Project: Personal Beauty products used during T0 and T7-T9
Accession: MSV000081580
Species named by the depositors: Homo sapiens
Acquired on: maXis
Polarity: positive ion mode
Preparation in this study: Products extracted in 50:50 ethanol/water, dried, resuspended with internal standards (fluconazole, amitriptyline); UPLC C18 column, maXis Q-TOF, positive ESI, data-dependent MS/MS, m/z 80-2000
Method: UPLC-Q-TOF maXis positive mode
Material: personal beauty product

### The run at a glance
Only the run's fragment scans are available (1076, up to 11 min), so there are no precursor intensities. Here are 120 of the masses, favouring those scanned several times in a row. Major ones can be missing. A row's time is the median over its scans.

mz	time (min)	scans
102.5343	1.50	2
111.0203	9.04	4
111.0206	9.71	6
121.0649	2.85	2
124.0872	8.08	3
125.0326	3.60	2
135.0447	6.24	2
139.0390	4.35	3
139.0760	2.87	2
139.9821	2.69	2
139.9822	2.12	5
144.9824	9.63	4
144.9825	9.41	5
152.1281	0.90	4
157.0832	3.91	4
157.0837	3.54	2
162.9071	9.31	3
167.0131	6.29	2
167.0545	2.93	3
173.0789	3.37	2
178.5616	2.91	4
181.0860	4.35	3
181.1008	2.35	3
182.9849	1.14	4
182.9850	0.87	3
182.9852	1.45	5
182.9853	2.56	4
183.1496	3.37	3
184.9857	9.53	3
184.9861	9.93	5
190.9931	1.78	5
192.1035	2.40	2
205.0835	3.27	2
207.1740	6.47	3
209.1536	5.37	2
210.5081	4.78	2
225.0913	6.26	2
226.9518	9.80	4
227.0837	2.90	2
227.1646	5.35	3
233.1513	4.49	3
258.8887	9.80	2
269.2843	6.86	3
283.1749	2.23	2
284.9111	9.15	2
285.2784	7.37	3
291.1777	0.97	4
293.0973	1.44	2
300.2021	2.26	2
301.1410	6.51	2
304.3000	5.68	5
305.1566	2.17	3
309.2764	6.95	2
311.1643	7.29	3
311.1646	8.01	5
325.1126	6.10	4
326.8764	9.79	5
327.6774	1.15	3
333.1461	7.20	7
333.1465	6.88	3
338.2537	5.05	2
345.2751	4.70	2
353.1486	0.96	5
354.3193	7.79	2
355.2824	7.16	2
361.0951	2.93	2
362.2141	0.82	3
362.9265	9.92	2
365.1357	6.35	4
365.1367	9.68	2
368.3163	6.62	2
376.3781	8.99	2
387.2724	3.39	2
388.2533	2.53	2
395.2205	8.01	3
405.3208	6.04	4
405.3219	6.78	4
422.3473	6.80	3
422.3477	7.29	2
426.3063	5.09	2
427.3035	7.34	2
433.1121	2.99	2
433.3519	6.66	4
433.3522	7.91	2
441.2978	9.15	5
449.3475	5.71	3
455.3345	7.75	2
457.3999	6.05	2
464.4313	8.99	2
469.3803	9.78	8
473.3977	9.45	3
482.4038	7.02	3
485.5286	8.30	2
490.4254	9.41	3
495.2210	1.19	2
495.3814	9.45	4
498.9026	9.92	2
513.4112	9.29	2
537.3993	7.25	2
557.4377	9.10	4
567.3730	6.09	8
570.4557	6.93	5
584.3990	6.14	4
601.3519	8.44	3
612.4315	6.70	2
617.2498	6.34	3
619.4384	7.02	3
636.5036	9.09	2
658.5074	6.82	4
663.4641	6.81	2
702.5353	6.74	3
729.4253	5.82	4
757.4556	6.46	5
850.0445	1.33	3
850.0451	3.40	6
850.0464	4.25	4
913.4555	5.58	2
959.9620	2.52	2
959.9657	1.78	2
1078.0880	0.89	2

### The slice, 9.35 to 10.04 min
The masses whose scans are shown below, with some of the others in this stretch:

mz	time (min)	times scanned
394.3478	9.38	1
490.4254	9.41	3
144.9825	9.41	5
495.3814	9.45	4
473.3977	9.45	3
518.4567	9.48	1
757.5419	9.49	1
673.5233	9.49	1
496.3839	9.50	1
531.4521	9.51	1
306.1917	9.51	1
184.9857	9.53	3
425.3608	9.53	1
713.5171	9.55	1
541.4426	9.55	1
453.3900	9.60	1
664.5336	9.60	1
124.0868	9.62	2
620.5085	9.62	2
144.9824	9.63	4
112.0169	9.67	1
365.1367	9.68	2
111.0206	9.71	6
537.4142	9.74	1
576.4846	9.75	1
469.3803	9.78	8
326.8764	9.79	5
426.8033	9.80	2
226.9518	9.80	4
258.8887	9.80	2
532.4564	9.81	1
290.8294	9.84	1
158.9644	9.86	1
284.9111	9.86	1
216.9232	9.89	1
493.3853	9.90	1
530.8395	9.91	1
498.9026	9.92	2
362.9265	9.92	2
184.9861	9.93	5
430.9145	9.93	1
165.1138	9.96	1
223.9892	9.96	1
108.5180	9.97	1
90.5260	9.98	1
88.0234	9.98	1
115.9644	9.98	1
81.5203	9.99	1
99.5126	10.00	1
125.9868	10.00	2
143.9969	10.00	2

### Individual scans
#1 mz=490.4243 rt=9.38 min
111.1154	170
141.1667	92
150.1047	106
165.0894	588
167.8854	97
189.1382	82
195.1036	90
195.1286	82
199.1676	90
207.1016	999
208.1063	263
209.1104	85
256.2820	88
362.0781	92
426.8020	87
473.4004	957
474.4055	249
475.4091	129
Tentatively alpha-TOCHOPHERYL ACETATE, CC(=O)Oc1c(C)c(C)c2c(c1C)CCC(C)(CCCC(C)CCCC(C)CCCC(C)C)O2 or a related isomer (C31H52O3, [M+NH4]+). Estimated probability 0.56.
Assigned peaks: 111.1154 C8H15+; 165.0894 C10H13O2+; 199.1676 C12H23O2+; 207.1016 C12H15O3+; 473.4004 C31H53O3+

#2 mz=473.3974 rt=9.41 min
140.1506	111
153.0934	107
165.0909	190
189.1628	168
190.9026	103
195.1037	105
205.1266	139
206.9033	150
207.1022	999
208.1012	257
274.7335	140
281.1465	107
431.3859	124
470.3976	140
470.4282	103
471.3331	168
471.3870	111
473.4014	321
Comes out with scan 1, and together they fit one molecule, C31H52O3, as [M+NH4]+ there and [M+H]+ here. Tentatively alpha-TOCHOPHERYL ACETATE, CC(=O)Oc1c(C)c(C)c2c(c1C)CCC(C)(CCCC(C)CCCC(C)CCCC(C)C)O2 or a related isomer (C31H52O3, [M+H]+).

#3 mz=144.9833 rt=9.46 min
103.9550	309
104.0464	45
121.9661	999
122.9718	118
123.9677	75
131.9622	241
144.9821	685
Reads as inorganic or metal-containing ion. A better scan would help confirm this. Estimated probability 0.75.

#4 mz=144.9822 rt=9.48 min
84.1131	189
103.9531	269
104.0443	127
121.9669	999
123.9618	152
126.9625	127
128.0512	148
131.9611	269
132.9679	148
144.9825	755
Reads as inorganic or metal-containing ion. Estimated probability 0.80.

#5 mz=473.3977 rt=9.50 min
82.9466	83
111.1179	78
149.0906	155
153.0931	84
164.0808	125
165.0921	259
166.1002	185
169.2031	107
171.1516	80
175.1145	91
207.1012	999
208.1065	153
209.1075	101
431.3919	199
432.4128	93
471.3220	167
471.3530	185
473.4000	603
Elutes with scan 1, and the two masses fit one molecule, C31H52O3, as [M+NH4]+ there and [M+H]+ here. Tentatively alpha-TOCHOPHERYL ACETATE, CC(=O)Oc1c(C)c(C)c2c(c1C)CCC(C)(CCCC(C)CCCC(C)CCCC(C)C)O2 or a related isomer (C31H52O3, [M+H]+).

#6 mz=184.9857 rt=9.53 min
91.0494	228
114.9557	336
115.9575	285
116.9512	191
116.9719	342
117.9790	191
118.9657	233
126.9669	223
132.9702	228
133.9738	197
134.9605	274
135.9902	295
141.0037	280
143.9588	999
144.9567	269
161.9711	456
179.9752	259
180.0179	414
Reads as inorganic or metal-containing ion. A better scan would help confirm this. Estimated probability 0.78.

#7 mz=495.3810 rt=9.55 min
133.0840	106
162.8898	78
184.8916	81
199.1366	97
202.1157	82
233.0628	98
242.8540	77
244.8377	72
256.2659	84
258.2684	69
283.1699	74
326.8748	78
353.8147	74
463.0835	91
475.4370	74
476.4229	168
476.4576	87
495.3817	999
Appears at about the same time as scan 1, and together they fit one molecule, C31H52O3, as [M+NH4]+ there and [M+Na]+ here. So this ion is probably C31H52NaO3+.

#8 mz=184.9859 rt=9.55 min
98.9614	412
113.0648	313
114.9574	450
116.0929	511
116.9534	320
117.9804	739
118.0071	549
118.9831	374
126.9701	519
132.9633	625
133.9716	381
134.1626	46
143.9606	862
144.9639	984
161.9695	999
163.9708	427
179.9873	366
Reads as inorganic or metal-containing ion. A better scan would help confirm this. Estimated probability 0.78.

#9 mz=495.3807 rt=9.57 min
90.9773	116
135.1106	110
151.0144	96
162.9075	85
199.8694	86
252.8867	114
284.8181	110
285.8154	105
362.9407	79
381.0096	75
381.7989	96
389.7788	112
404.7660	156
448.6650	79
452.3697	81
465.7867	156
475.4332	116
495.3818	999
Comes out with scan 1, and the two masses fit one molecule, C31H52O3, as [M+NH4]+ there and [M+Na]+ here. That would make the ion C31H52NaO3+.

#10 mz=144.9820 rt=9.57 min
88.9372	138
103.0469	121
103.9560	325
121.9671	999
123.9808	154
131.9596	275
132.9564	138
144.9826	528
Reads as inorganic or metal-containing ion. Estimated probability 0.80.

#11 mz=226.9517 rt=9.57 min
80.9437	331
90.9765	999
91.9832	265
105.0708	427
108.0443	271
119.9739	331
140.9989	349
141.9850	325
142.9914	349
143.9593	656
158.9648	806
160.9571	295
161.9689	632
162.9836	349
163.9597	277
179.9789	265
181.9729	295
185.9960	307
Reads as salt cluster ion. A better scan would help confirm this. Estimated probability 0.78.

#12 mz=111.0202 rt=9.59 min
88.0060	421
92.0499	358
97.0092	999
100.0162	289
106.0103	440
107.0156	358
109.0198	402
Tentative composition C2H8O3P+. A better scan would help confirm this. Some main peaks are unassigned, so the spectrum may be mixed.

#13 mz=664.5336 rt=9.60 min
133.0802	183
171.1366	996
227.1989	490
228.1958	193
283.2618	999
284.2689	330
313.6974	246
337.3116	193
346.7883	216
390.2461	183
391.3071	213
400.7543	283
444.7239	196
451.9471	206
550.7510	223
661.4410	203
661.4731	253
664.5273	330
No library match. Ranked ion formulas (unconfirmed): C36H74NO9+ 0.16; C43H70NO4+ 0.11.

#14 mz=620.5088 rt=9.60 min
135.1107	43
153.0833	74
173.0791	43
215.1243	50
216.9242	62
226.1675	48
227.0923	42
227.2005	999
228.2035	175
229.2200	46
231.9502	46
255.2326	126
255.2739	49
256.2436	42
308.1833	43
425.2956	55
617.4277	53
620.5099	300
Tentative composition C34H70NO8+. Estimated probability 0.54.
Structure candidates for C34H66O8 [M+NH4]+, most likely first: CCCCCCCCCCCC(=O)OCCOCCOCCOCCOCCOC(=O)CCCCCCCCCCC, p=0.15; other, p=0.85
Assigned peaks: 227.0923 C11H15O5+; 227.2005 C14H27O2+; 255.2326 C16H31O2+; 308.1833 C17H26NO4+; 620.5099 C34H70NO8+ (precursor)

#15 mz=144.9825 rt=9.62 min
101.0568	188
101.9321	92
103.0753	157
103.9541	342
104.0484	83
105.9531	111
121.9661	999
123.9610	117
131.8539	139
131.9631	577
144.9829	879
Reads as iron adduct ion (FeC3H7NO2+). Estimated probability 0.95.

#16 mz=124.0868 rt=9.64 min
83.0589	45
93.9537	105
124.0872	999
Tentative composition C6H10N3+. A better scan would help confirm this.

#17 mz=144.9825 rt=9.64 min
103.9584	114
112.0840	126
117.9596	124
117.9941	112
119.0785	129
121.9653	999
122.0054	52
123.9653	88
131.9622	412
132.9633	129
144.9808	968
Reads as iron adduct ion (FeC3H7NO2+). A better scan would help confirm this. Estimated probability 0.93.

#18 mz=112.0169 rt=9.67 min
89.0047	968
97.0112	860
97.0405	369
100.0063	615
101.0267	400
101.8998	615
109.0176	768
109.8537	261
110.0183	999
The ion is CH7NO3P+. A better scan would help confirm this. Some main peaks are unassigned, so the spectrum may be mixed.

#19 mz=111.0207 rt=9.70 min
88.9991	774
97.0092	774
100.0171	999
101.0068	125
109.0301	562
Tentative composition C2H8O3P+. Some main peaks are unassigned, so the spectrum may be mixed.

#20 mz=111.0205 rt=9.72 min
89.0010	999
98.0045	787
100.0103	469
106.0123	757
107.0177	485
Tentative composition C2H8O3P+. A better scan would help confirm this. Some main peaks are unassigned, so the spectrum may be mixed.

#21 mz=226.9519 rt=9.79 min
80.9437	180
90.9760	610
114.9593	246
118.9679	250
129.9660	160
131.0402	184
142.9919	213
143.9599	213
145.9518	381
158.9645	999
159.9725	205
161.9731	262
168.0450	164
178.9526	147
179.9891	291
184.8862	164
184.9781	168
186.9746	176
Reads as salt cluster ion. A better scan would help confirm this. Estimated probability 0.78.

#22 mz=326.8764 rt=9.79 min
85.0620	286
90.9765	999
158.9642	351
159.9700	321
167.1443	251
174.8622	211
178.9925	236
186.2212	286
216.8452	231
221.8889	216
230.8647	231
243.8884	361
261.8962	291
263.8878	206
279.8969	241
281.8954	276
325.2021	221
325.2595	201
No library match. No confident formula.

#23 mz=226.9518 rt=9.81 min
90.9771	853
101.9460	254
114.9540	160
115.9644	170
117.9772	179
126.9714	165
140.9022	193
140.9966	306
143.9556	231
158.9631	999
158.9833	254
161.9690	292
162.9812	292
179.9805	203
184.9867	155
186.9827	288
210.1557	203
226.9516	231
Reads as salt cluster ion. A better scan would help confirm this. Estimated probability 0.78.

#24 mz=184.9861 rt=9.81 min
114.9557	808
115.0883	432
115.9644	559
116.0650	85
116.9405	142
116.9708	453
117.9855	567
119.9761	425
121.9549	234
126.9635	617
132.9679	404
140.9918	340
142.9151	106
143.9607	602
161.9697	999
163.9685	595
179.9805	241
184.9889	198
Reads as inorganic or metal-containing ion. A better scan would help confirm this. Estimated probability 0.76.

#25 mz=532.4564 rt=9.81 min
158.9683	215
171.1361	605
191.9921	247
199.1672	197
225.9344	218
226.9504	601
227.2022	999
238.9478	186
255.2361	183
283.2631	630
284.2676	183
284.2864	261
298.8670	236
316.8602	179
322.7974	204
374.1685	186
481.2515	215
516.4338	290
Tentative composition C30H62NO6+. Some main peaks are unassigned, so the spectrum may be mixed.

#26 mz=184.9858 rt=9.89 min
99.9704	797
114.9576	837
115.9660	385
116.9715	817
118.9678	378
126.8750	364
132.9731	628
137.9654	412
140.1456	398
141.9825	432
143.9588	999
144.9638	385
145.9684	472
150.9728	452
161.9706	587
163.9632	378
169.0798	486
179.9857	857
Reads as inorganic or metal-containing ion. A better scan would help confirm this. Estimated probability 0.77.

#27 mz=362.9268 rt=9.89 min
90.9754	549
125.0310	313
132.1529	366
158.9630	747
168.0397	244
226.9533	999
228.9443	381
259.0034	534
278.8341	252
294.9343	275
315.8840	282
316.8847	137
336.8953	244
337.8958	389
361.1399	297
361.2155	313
Reads as salt cluster ion. A better scan would help confirm this. Estimated probability 0.78.

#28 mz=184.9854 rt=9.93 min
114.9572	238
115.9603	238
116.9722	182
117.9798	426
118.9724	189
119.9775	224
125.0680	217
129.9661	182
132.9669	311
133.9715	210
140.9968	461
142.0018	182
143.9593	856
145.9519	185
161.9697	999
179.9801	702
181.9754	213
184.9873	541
Reads as inorganic or metal-containing ion. A better scan would help confirm this. Estimated probability 0.78.

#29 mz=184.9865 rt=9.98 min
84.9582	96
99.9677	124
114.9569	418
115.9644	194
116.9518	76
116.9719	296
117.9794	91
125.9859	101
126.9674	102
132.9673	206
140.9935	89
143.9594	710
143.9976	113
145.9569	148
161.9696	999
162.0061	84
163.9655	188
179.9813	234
Reads as inorganic or metal-containing ion. Estimated probability 0.80.

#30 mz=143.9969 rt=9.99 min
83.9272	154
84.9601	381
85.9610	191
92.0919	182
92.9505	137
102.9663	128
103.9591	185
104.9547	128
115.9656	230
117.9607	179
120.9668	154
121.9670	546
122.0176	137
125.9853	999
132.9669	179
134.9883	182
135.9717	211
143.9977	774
Reads as inorganic or metal-containing ion. A better scan would help confirm this. Estimated probability 0.78.

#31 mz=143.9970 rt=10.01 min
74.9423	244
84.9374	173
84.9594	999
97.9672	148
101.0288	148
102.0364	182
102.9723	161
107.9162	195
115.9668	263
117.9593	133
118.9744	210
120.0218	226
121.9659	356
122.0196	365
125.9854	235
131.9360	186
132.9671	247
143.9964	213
Reads as inorganic or metal-containing ion. A better scan would help confirm this. Estimated probability 0.78.

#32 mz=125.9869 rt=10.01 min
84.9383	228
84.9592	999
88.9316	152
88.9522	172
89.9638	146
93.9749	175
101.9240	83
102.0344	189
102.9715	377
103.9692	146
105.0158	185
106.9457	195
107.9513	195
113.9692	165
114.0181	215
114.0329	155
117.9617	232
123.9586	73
Reads as calcium adduct ion (CaC3H4NO2+). A better scan would help confirm this. Estimated probability 0.68.

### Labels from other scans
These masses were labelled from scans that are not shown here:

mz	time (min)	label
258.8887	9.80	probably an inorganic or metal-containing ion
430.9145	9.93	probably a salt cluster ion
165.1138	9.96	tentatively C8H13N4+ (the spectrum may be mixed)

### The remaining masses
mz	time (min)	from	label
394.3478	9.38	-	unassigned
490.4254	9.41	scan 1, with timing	probably [M+NH4]+ of the molecule that gives 473.3977 (tentatively alpha-TOCHOPHERYL ACETATE or an isomer)
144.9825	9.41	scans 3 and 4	probably an inorganic or metal-containing ion
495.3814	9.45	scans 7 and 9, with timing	probably [M+Na]+ of the molecule that gives 473.3977 (tentatively alpha-TOCHOPHERYL ACETATE or an isomer)
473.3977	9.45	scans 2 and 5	tentatively alpha-TOCHOPHERYL ACETATE or an isomer, C31H52O3 [M+H]+
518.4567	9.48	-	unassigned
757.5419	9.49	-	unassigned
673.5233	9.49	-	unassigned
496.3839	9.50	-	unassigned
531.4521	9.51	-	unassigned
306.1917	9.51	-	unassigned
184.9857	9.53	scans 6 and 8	probably an inorganic or metal-containing ion
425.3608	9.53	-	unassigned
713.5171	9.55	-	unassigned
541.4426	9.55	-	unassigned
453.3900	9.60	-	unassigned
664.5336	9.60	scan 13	unassigned
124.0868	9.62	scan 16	tentatively C6H10N3+
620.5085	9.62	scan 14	tentatively C34H70NO8+
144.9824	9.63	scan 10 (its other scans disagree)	probably an inorganic or metal-containing ion
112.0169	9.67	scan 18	probably CH7NO3P+ (the spectrum may be mixed)
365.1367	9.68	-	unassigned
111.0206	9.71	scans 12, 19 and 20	tentatively C2H8O3P+ (the spectrum may be mixed)
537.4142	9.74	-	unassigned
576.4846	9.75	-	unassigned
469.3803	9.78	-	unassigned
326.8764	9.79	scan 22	unassigned
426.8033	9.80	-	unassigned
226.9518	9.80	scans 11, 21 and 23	probably a salt cluster ion
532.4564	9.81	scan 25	tentatively C30H62NO6+ (the spectrum may be mixed)
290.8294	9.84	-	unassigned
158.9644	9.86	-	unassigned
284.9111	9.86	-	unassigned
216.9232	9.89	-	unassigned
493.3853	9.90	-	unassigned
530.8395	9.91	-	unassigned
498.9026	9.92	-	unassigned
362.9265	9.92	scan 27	probably a salt cluster ion
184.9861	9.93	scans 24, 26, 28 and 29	probably an inorganic or metal-containing ion
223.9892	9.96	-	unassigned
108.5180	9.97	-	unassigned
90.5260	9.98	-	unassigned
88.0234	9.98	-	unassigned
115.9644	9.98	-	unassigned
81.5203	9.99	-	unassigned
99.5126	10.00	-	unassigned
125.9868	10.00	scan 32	probably a calcium adduct ion
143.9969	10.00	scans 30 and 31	probably an inorganic or metal-containing ion

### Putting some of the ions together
- At 9.45 min, 3 masses probably come from one molecule, tentatively alpha-TOCHOPHERYL ACETATE or an isomer (C31H52O3): 473.3977 [M+H]+, 495.3814 [M+Na]+ and 490.4254 [M+NH4]+.